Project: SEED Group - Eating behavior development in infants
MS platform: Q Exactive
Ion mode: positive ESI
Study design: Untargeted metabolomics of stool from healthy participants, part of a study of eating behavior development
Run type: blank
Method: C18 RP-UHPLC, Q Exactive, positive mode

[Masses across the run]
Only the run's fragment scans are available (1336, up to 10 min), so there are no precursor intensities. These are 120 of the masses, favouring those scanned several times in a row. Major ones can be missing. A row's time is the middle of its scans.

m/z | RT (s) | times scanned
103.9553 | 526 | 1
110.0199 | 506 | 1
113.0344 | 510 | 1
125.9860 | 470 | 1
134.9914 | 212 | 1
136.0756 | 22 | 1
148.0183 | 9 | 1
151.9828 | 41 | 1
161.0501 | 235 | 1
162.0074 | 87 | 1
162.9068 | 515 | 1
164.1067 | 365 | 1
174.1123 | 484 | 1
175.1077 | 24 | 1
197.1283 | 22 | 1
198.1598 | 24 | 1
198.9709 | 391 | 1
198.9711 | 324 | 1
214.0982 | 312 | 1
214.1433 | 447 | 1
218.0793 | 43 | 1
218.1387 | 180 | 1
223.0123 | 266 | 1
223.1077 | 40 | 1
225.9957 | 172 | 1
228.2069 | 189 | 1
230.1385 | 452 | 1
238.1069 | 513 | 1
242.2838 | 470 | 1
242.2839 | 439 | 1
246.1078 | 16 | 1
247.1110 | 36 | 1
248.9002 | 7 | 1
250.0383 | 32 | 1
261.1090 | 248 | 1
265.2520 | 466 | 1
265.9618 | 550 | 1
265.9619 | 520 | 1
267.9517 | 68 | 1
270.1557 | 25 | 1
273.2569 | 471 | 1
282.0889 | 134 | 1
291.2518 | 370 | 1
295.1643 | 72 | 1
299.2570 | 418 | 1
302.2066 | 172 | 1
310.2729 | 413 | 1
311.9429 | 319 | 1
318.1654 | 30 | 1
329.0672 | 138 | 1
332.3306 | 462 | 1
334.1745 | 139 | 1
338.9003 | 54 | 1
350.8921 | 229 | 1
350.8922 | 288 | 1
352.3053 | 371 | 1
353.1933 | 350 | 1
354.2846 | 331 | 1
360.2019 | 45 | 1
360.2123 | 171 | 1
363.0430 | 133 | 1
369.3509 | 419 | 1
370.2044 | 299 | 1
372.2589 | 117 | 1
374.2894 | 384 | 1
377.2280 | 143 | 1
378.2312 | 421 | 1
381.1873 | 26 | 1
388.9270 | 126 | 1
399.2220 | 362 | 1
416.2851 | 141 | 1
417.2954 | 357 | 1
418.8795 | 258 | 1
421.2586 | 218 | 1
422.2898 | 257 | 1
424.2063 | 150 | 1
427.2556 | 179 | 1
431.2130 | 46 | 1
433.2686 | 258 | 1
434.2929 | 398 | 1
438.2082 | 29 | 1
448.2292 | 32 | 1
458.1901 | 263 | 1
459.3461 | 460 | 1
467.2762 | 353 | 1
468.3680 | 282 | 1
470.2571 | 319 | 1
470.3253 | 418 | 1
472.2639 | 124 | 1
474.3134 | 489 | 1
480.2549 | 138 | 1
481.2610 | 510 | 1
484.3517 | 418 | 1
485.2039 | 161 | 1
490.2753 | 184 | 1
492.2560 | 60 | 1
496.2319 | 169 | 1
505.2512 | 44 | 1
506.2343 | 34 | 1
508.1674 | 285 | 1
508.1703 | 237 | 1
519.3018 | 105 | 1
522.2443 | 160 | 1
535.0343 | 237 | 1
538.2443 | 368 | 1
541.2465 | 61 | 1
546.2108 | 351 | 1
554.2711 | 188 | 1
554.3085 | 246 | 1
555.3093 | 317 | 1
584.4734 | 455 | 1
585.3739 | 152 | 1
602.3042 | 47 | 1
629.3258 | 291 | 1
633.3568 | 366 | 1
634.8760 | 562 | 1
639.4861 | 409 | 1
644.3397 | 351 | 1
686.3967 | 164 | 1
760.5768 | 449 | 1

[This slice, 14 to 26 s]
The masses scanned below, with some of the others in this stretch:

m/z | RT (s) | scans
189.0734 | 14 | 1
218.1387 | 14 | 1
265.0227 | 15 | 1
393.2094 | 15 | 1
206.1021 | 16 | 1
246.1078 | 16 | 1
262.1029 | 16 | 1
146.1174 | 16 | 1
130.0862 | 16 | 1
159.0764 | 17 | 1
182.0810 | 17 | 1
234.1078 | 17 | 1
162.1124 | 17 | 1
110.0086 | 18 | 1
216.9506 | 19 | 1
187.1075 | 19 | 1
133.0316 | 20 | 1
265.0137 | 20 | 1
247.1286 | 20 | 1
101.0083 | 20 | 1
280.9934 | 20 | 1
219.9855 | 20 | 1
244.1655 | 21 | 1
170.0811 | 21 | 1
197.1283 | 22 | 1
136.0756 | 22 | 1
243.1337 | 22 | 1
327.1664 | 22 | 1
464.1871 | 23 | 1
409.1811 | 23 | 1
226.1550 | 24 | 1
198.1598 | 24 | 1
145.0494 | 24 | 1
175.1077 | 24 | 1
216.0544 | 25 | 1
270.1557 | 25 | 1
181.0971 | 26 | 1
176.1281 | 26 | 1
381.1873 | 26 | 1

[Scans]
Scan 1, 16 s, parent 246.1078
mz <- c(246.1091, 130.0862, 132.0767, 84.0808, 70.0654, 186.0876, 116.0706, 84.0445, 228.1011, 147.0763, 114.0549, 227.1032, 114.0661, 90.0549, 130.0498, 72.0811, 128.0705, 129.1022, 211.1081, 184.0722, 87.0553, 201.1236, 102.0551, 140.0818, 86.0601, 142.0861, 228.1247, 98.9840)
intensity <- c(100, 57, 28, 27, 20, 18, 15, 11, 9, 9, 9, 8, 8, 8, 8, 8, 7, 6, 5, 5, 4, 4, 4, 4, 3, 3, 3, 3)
Tentative composition C9H16N3O5+. Estimated probability 0.83.
Fragment ions: 246.1091 C9H16N3O5+ precursor; 186.0876 C7H12N3O3+ loss of C2H4O2; 147.0763 C5H11N2O3+ loss of C4H5NO2; 142.0861 C7H12NO2+ loss of C2H4N2O3; 140.0818 C6H10N3O+ loss of C3H6O4; 132.0767 C4H10N3O2+ loss of C5H6O3; 130.0862 C6H12NO2+ loss of C3H4N2O3; 130.0498 C5H8NO3+ loss of C4H8N2O2; 129.1022 C6H13N2O+ loss of C3H3NO4; 128.0705 C6H10NO2+ loss of C3H6N2O3; 116.0706 C5H10NO2+ loss of C4H6N2O3; 114.0661 C4H8N3O+ loss of C5H8O4; 114.0549 C5H8NO2+ loss of C4H8N2O3; 102.0551 C4H8NO2+ loss of C5H8N2O3; 90.0549 C3H8NO2+ loss of C6H8N2O3; 87.0553 C3H7N2O+ loss of C6H9NO4; 86.0601 C4H8NO+ loss of C5H8N2O4; 84.0808 C5H10N+ loss of C4H6N2O5; 84.0445 C4H6NO+ loss of C5H10N2O4; 72.0811 C4H10N+ loss of C5H6N2O5; 70.0654 C4H8N+ loss of C5H8N2O5

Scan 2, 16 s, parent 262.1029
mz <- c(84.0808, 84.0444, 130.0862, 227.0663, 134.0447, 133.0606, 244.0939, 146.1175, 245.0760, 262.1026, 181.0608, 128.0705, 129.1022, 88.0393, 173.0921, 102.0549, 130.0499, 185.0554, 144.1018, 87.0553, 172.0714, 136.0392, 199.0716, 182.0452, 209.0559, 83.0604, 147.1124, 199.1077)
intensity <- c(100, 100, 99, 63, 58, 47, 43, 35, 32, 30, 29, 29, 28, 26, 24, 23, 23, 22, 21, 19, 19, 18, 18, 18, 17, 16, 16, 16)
Ion C9H16N3O6+, likely [M+H]+ of C9H15N3O6; structure open. Estimated probability 0.95. Class: Carboxylic acids and derivatives.
Fragment ions: 262.1026 C9H16N3O6+ precursor; 245.0760 C9H13N2O6+ loss of NH3; 244.0939 C9H14N3O5+ loss of H2O; 227.0663 C9H11N2O5+ loss of H2O + NH3; 209.0559 C9H9N2O4+ loss of 2 H2O + NH3; 199.0716 C8H11N2O4+ loss of CH5NO2; 185.0554 C7H9N2O4+ loss of C2H7NO2; 182.0452 C8H8NO4+; 181.0608 C8H9N2O3+; 173.0921 C7H13N2O3+ loss of C2H3NO3; 172.0714 C6H10N3O3+ loss of C3H6O3; 147.1124 C6H15N2O2+ loss of C3HNO4; 146.1175 C7H16NO2+ loss of C2N2O4; 144.1018 C7H14NO2+ loss of C2H2N2O4; 136.0392 C7H6NO2+; 134.0447 C4H8NO4+ loss of C5H8N2O2; 133.0606 C4H9N2O3+ loss of C5H7NO3; 130.0862 C6H12NO2+ loss of C3H4N2O4; 130.0499 C5H8NO3+ loss of C4H8N2O3; 129.1022 C6H13N2O+ loss of C3H3NO5; 128.0705 C6H10NO2+ loss of C3H6N2O4; 102.0549 C4H8NO2+ loss of C5H8N2O4; 88.0393 C3H6NO2+ loss of C6H10N2O4; 87.0553 C3H7N2O+ loss of C6H9NO5; 84.0808 C5H10N+ loss of C4H6N2O6; 84.0444 C4H6NO+ loss of C5H10N2O5; 83.0604 C4H7N2+ loss of C5H9NO6
Chance of each structure for C9H15N3O6 [M+H]+: Gln-Asp, NC(=O)CCC(N)C(=O)NC(CC(=O)O)C(=O)O: 51%; aspartylglutamine, NC(=O)CCC(NC(=O)C(N)CC(=O)O)C(=O)O: 4%; glu-asn, NC(=O)CC(NC(=O)C(N)CCC(=O)O)C(=O)O: 3%; not listed: 42%

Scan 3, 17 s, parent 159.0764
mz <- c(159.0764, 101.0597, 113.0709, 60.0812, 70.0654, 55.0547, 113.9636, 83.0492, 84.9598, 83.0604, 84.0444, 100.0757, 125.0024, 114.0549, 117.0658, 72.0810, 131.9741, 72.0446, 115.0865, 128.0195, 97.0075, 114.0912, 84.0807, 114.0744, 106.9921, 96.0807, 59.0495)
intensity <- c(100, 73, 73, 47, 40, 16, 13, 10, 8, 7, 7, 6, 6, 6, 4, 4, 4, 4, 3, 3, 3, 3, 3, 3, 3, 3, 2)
Ion formula C6H11N2O3+; adduct and structure open. Estimated probability 0.99. Class: Carboxylic acids and derivatives.
Fragment ions: 159.0764 C6H11N2O3+ precursor; 117.0658 C4H9N2O2+ loss of C2H2O; 115.0865 C5H11N2O+ loss of CO2; 114.0549 C5H8NO2+ loss of CH3NO; 113.0709 C5H9N2O+ loss of CH2O2; 101.0597 C5H9O2+ loss of CH2N2O; 100.0757 C5H10NO+ loss of CHNO2; 84.0444 C4H6NO+ loss of C2H5NO2; 83.0604 C4H7N2+ loss of C2H4O3; 83.0492 C5H7O+ loss of CH4N2O2; 72.0810 C4H10N+ loss of C2HNO3; 72.0446 C3H6NO+ loss of C3H5NO2; 70.0654 C4H8N+ loss of C2H3NO3; 60.0812 C3H10N+ loss of C3HNO3; 55.0547 C4H7+ loss of C2H4N2O3

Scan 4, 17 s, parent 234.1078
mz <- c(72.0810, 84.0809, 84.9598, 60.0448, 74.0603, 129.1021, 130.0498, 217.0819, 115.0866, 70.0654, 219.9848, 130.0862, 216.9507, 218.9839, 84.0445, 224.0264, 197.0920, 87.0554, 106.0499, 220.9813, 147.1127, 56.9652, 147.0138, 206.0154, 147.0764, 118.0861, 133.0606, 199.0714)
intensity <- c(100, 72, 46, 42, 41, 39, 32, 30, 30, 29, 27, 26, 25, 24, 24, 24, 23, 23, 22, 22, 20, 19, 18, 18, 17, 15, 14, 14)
Tentative composition C8H16N3O5+. This spectrum alone may not be enough to confirm it. Estimated probability 0.71.
Fragment ions: 217.0819 C8H13N2O5+ loss of NH3; 199.0714 C8H11N2O4+ loss of H2O + NH3; 147.1127 C6H15N2O2+ loss of C2HNO3; 147.0764 C5H11N2O3+ loss of C3H5NO2; 133.0606 C4H9N2O3+ loss of C4H7NO2; 130.0862 C6H12NO2+ loss of C2H4N2O3; 130.0498 C5H8NO3+ loss of C3H8N2O2; 129.1021 C6H13N2O+ loss of C2H3NO4; 118.0861 C5H12NO2+ loss of C3H4N2O3; 115.0866 C5H11N2O+ loss of C3H5NO4; 106.0499 C3H8NO3+ loss of C5H8N2O2; 87.0554 C3H7N2O+ loss of C5H9NO4; 84.0809 C5H10N+ loss of C3H6N2O5; 84.0445 C4H6NO+ loss of C4H10N2O4; 74.0603 C3H8NO+ loss of C5H8N2O4; 72.0810 C4H10N+ loss of C4H6N2O5; 70.0654 C4H8N+ loss of C4H8N2O5; 60.0448 C2H6NO+ loss of C6H10N2O4
Chance of each structure for C8H15N3O5 [M+H]+: Ser-Gln, NC(=O)CCC(NC(=O)C(N)CO)C(=O)O: 18%; not listed: 82%

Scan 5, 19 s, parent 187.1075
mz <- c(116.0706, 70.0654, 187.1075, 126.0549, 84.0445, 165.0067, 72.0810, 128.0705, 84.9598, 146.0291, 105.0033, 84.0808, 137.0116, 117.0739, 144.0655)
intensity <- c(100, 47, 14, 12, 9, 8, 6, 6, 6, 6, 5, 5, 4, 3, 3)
Ion C8H15N2O3+, likely [M+H]+ of C8H14N2O3; structure open. Estimated probability 0.90.
Fragment ions: 187.1075 C8H15N2O3+ precursor; 128.0705 C6H10NO2+ loss of C2H5NO; 126.0549 C6H8NO2+ loss of C2H7NO; 116.0706 C5H10NO2+ loss of C3H5NO; 84.0808 C5H10N+ loss of C3H5NO3; 84.0445 C4H6NO+ loss of C4H9NO2; 72.0810 C4H10N+ loss of C4H5NO3; 70.0654 C4H8N+ loss of C4H7NO3
Chance of each structure for C8H14N2O3 [M+H]+: Alanyl-proline, CC(N)C(=O)N1CCCC1C(=O)O: 35%; 1-[2-(methylamino)acetyl]pyrrolidine-2-carboxylic acid, CNCC(=O)N1CCCC1C(=O)O: 23%; not listed: 42%

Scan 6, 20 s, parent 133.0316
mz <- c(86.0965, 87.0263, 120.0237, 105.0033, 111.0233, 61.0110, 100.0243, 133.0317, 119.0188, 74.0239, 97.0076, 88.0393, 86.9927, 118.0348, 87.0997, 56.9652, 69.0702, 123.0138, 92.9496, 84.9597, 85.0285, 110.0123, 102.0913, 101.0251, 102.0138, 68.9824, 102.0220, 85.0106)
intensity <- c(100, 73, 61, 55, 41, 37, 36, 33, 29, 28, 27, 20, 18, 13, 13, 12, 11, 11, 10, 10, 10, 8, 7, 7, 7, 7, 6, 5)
Neutral losses: CH2O2 to 87.0263. By mass alone: 85.0285 C4H5O2+, 69.0702 C5H9+. No formula scored well. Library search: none.

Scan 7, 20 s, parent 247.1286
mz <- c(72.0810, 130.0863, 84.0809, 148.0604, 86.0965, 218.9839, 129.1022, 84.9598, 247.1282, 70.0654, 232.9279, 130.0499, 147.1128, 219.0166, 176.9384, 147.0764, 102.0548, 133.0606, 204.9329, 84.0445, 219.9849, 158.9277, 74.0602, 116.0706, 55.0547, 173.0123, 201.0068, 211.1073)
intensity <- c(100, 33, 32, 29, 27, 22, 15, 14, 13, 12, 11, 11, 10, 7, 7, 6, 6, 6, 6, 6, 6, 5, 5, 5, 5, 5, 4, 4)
Ion C10H19N2O5+, likely [M+H]+ of C10H18N2O5; structure open. Estimated probability 0.95.
Fragment ions: 247.1282 C10H19N2O5+ precursor; 211.1073 C10H15N2O3+ loss of 2 H2O; 148.0604 C5H10NO4+ loss of C5H9NO; 147.1128 C6H15N2O2+ loss of C4H4O3; 147.0764 C5H11N2O3+ loss of C5H8O2; 133.0606 C4H9N2O3+ loss of C6H10O2; 130.0863 C6H12NO2+ loss of C4H7NO3; 130.0499 C5H8NO3+ loss of C5H11NO2; 129.1022 C6H13N2O+ loss of C4H6O4; 116.0706 C5H10NO2+ loss of C5H9NO3; 102.0548 C4H8NO2+ loss of C6H11NO3; 86.0965 C5H12N+ loss of C5H7NO5; 84.0809 C5H10N+ loss of C5H9NO5; 84.0445 C4H6NO+ loss of C6H13NO4; 74.0602 C3H8NO+ loss of C7H11NO4; 72.0810 C4H10N+ loss of C6H9NO5; 70.0654 C4H8N+ loss of C6H11NO5; 55.0547 C4H7+ loss of C6H12N2O5

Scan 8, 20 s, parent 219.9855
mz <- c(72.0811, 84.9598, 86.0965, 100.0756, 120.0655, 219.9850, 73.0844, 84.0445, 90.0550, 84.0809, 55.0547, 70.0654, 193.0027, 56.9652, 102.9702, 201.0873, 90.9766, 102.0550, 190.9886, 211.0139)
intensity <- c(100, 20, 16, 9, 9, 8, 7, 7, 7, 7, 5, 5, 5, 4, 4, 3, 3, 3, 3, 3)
No formula scored well. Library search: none.

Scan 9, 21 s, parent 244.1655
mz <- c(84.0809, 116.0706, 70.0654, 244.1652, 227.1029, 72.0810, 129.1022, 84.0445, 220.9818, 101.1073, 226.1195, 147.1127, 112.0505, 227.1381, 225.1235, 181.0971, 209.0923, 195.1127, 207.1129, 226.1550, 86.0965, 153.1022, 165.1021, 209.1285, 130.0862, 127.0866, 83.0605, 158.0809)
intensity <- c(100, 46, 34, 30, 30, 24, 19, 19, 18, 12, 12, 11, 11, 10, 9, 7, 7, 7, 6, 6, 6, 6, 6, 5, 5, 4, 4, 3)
[M+H]+ of C11H21N3O3. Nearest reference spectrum Lysylproline, NCCCCC(N)C(=O)N1CCCC1C(=O)O; the fit is partial, so an isomer is as likely. Compound class: Organic acids and derivatives > Carboxylic acids and derivatives.
Fragment ions: 244.1652 C11H22N3O3+ precursor; 227.1381 C11H19N2O3+ loss of NH3; 226.1550 C11H20N3O2+ loss of H2O; 209.1285 C11H17N2O2+ loss of H2O + NH3; 147.1127 C6H15N2O2+ loss of C5H7NO; 130.0862 C6H12NO2+ loss of C5H10N2O; 129.1022 C6H13N2O+ loss of C5H9NO2; 116.0706 C5H10NO2+ loss of C6H12N2O; 112.0505 C4H6N3O+ loss of C7H16O2; 101.1073 C5H13N2+ loss of C6H9NO3; 86.0965 C5H12N+ loss of C6H10N2O3; 84.0809 C5H10N+ loss of C6H12N2O3; 84.0445 C4H6NO+ loss of C7H16N2O2; 72.0810 C4H10N+ loss of C7H12N2O3; 70.0654 C4H8N+ loss of C7H14N2O3

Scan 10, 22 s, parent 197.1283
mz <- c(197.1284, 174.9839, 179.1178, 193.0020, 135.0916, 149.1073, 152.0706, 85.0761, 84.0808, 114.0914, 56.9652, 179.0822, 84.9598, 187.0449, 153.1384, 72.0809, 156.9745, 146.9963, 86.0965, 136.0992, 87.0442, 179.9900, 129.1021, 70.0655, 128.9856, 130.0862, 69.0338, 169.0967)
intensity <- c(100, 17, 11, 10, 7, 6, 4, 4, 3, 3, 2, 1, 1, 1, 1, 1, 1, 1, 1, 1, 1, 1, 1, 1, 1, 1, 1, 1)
Ion C10H17N2O2+, likely [M+H]+ of C10H16N2O2; structure open. Estimated probability 0.79.
Fragment ions: 197.1284 C10H17N2O2+ precursor; 179.1178 C10H15N2O+ loss of H2O; 169.0967 C8H13N2O2+ loss of C2H4; 153.1384 C9H17N2+ loss of CO2; 152.0706 C8H10NO2+ loss of C2H7N; 149.1073 C9H13N2+ loss of CH4O2; 135.0916 C8H11N2+ loss of C2H6O2; 130.0862 C6H12NO2+ loss of C4H5N; 129.1021 C6H13N2O+ loss of C4H4O; 114.0914 C6H12NO+ loss of C4H5NO; 87.0442 C4H7O2+ loss of C6H10N2; 86.0965 C5H12N+ loss of C5H5NO2; 85.0761 C4H9N2+ loss of C6H8O2; 84.0808 C5H10N+ loss of C5H7NO2; 72.0809 C4H10N+ loss of C6H7NO2; 70.0655 C4H8N+ loss of C6H9NO2; 69.0338 C4H5O+ loss of C6H12N2O

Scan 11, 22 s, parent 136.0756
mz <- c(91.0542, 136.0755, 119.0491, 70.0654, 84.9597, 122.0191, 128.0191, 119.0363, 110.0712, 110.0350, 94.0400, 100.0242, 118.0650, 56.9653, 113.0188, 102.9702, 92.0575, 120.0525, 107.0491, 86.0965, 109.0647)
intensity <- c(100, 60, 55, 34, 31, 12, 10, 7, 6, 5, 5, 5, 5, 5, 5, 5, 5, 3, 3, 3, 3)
Ion formula C8H10NO+; adduct and structure open. A better scan would help confirm this. Estimated probability 0.98.
Fragment ions: 136.0755 C8H10NO+ precursor; 119.0491 C8H7O+ loss of NH3; 118.0650 C8H8N+ loss of H2O; 91.0542 C7H7+ loss of CH3NO; 70.0654 C4H8N+ loss of C4H2O

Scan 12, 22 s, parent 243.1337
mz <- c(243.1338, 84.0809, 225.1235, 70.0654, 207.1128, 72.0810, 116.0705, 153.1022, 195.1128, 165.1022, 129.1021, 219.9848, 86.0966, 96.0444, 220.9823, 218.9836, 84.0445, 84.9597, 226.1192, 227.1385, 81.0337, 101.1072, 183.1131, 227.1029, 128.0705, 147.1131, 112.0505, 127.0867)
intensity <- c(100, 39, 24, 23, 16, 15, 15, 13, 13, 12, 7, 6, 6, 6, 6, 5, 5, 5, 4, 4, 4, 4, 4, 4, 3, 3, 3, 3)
Ion formula C11H19N2O4+; adduct and structure open. Estimated probability 0.91.
Fragment ions: 243.1338 C11H19N2O4+ precursor; 227.1029 C10H15N2O4+ loss of CH4; 225.1235 C11H17N2O3+ loss of H2O; 207.1128 C11H15N2O2+ loss of 2 H2O; 195.1128 C10H15N2O2+ loss of CH4O2; 183.1131 C9H15N2O2+ loss of C2H4O2; 165.1022 C9H13N2O+ loss of C2H6O3; 153.1022 C8H13N2O+ loss of C3H6O3; 147.1131 C6H15N2O2+ loss of C5H4O2; 129.1021 C6H13N2O+ loss of C5H6O3; 128.0705 C6H10NO2+ loss of C5H9NO2; 127.0867 C6H11N2O+ loss of C5H8O3; 116.0705 C5H10NO2+ loss of C6H9NO2; 101.1072 C5H13N2+ loss of C6H6O4; 96.0444 C5H6NO+ loss of C6H13NO3; 86.0966 C5H12N+ loss of C6H7NO4; 84.0809 C5H10N+ loss of C6H9NO4; 84.0445 C4H6NO+ loss of C7H13NO3; 81.0337 C5H5O+ loss of C6H14N2O3; 72.0810 C4H10N+ loss of C7H9NO4; 70.0654 C4H8N+ loss of C7H11NO4

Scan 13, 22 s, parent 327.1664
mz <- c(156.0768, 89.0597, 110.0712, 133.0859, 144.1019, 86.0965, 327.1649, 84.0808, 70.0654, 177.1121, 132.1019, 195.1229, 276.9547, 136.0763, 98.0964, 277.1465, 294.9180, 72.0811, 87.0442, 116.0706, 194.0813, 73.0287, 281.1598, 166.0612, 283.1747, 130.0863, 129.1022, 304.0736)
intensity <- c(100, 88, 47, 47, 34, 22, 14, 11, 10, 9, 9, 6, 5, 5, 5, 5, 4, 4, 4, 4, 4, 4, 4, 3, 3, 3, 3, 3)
Tentative composition C14H23N4O5+. This ion alone may not settle the call. Estimated probability 0.54.
Fragment ions: 327.1649 C14H23N4O5+ precursor; 195.1229 C8H19O5+ loss of C6H4N4; 177.1121 C8H17O4+ loss of C6H6N4O; 156.0768 C6H10N3O2+ loss of C8H13NO3; 144.1019 C7H14NO2+ loss of C7H9N3O3; 136.0763 C8H10NO+ loss of C6H13N3O4; 133.0859 C6H13O3+ loss of C8H10N4O2; 132.1019 C6H14NO2+ loss of C8H9N3O3; 116.0706 C5H10NO2+; 110.0712 C5H8N3+; 98.0964 C6H12N+; 89.0597 C4H9O2+; 87.0442 C4H7O2+; 86.0965 C5H12N+; 84.0808 C5H10N+; 72.0811 C4H10N+; 70.0654 C4H8N+

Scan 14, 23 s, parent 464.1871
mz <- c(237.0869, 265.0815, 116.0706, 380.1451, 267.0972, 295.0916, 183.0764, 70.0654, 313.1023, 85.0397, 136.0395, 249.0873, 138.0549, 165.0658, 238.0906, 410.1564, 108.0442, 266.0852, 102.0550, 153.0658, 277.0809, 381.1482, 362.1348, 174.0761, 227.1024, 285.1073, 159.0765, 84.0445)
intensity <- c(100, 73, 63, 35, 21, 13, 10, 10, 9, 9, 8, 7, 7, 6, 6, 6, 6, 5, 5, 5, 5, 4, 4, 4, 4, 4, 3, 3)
By mass alone: 138.0549 C7H8NO2+, 116.0706 C5H10NO2+, 85.0397 C3H5N2O+, 70.0654 C4H8N+. No formula scored well. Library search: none.

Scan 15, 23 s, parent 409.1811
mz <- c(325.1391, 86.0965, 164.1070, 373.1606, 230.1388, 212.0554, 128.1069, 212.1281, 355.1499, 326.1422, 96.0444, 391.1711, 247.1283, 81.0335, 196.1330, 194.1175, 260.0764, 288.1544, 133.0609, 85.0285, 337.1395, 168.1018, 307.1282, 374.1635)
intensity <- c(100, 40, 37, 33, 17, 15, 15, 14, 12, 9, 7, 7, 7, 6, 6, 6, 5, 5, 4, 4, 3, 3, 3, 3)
Ion C16H29N2O10+, likely [M+H]+ of C16H28N2O10; structure open. Estimated probability 0.97. Class: Carboxylic acids and derivatives.
Fragment ions: 391.1711 C16H27N2O9+ loss of H2O; 373.1606 C16H25N2O8+ loss of 2 H2O; 355.1499 C16H23N2O7+ loss of 3 H2O; 325.1391 C15H21N2O6+; 260.0764 C10H14NO7+ loss of C6H15NO3; 247.1283 C10H19N2O5+ loss of C6H10O5; 230.1388 C11H20NO4+ loss of C5H9NO6; 212.1281 C11H18NO3+ loss of C5H11NO7; 212.0554 C9H10NO5+; 196.1330 C11H18NO2+; 194.1175 C11H16NO2+; 164.1070 C10H14NO+; 133.0609 C4H9N2O3+; 128.1069 C7H14NO+; 96.0444 C5H6NO+; 86.0965 C5H12N+; 81.0335 C5H5O+
Chance of each structure for C16H28N2O10 [M+H]+: N-(1-deoxyfructos-1-yl)-isoleucyl-aspartate, CCC(C)C(NCC1(O)OCC(O)C(O)C1O)C(=O)NC(CC(=O)O)C(=O)O: 24%; CC(C)CC(NCC(=O)C(O)C(O)C(O)CO)C(=O)NC(CC(=O)O)C(=O)O (in silico): 4%; not listed: 72%

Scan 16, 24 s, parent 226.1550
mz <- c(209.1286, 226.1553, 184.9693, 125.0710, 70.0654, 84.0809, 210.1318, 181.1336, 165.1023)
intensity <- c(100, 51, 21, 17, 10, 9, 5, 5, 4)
Ion C11H20N3O2+, likely [M+H]+ of C11H19N3O2; structure open. Estimated probability 0.94. Class: Carboxylic acids and derivatives.
Fragment ions: 226.1553 C11H20N3O2+ precursor; 209.1286 C11H17N2O2+ loss of NH3; 181.1336 C10H17N2O+ loss of CH3NO; 125.0710 C6H9N2O+ loss of C5H11NO; 84.0809 C5H10N+ loss of C6H10N2O2; 70.0654 C4H8N+ loss of C7H12N2O2
Chance of each structure for C11H19N3O2 [M+H]+: NCCCCC1NC(=O)C2CCCN2C1=O: 40%; not listed: 60%

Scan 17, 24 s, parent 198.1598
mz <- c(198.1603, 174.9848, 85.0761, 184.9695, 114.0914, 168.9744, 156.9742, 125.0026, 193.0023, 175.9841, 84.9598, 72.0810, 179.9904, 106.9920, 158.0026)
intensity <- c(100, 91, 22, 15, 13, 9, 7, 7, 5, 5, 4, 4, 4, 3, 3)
Tentative composition C10H20N3O+. A better scan would help confirm this.

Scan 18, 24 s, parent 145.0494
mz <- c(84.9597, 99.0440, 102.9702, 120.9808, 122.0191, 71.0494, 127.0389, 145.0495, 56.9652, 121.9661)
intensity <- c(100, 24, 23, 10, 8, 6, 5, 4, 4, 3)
Tentative composition C6H9O4+. Much of the strong signal is not assigned to this ion.

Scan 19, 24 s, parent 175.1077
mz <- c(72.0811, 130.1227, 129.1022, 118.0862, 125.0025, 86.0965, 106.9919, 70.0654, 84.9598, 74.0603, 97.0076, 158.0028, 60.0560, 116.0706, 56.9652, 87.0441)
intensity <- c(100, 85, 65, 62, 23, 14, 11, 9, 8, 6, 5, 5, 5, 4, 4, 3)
[M+H]+ of C7H14N2O3; probably Gly-Val, CC(C)C(NC(=O)CN)C(=O)O or a near isomer. Estimated probability 0.76. Class: Carboxylic acids and derivatives.
Fragment ions: 129.1022 C6H13N2O+ loss of CH2O2; 118.0862 C5H12NO2+ loss of C2H3NO; 116.0706 C5H10NO2+ loss of C2H5NO; 86.0965 C5H12N+ loss of C2H3NO3; 74.0603 C3H8NO+ loss of C4H7NO2; 72.0811 C4H10N+ loss of C3H5NO3; 70.0654 C4H8N+ loss of C3H7NO3

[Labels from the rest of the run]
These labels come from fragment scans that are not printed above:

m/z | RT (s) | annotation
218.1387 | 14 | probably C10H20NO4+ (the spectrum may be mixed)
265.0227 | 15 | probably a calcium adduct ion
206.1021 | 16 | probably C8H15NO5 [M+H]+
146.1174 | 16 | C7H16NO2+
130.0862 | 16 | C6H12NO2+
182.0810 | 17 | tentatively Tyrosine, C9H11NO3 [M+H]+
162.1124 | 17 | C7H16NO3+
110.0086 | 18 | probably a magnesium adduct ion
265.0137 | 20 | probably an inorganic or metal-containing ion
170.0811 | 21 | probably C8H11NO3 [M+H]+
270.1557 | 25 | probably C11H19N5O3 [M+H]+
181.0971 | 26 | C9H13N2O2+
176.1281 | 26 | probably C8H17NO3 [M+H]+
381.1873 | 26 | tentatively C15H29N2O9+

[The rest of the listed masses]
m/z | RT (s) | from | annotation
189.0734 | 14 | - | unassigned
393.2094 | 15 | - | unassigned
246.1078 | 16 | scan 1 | tentatively C9H16N3O5+
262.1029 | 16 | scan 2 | probably C9H15N3O6 [M+H]+
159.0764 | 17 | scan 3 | C6H11N2O3+
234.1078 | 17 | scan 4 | tentatively C8H16N3O5+
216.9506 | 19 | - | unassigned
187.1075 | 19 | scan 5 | probably C8H14N2O3 [M+H]+
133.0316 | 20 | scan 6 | unassigned
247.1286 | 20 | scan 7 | probably C10H18N2O5 [M+H]+
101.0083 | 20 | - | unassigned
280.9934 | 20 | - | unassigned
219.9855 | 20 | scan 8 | unassigned
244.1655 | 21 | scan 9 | tentatively Lysylproline or an isomer, C11H21N3O3 [M+H]+
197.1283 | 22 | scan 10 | probably C10H16N2O2 [M+H]+
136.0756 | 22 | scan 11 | probably C8H10NO+
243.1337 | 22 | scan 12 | C11H19N2O4+
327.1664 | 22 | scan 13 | tentatively C14H23N4O5+
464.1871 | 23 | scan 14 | unassigned
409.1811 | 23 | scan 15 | probably C16H28N2O10 [M+H]+
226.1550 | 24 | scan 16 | probably C11H19N3O2 [M+H]+
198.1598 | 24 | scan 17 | tentatively C10H20N3O+
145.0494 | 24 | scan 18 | tentatively C6H9O4+ (the spectrum may be mixed)
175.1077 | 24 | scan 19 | likely Gly-Val or an isomer, C7H14N2O3 [M+H]+
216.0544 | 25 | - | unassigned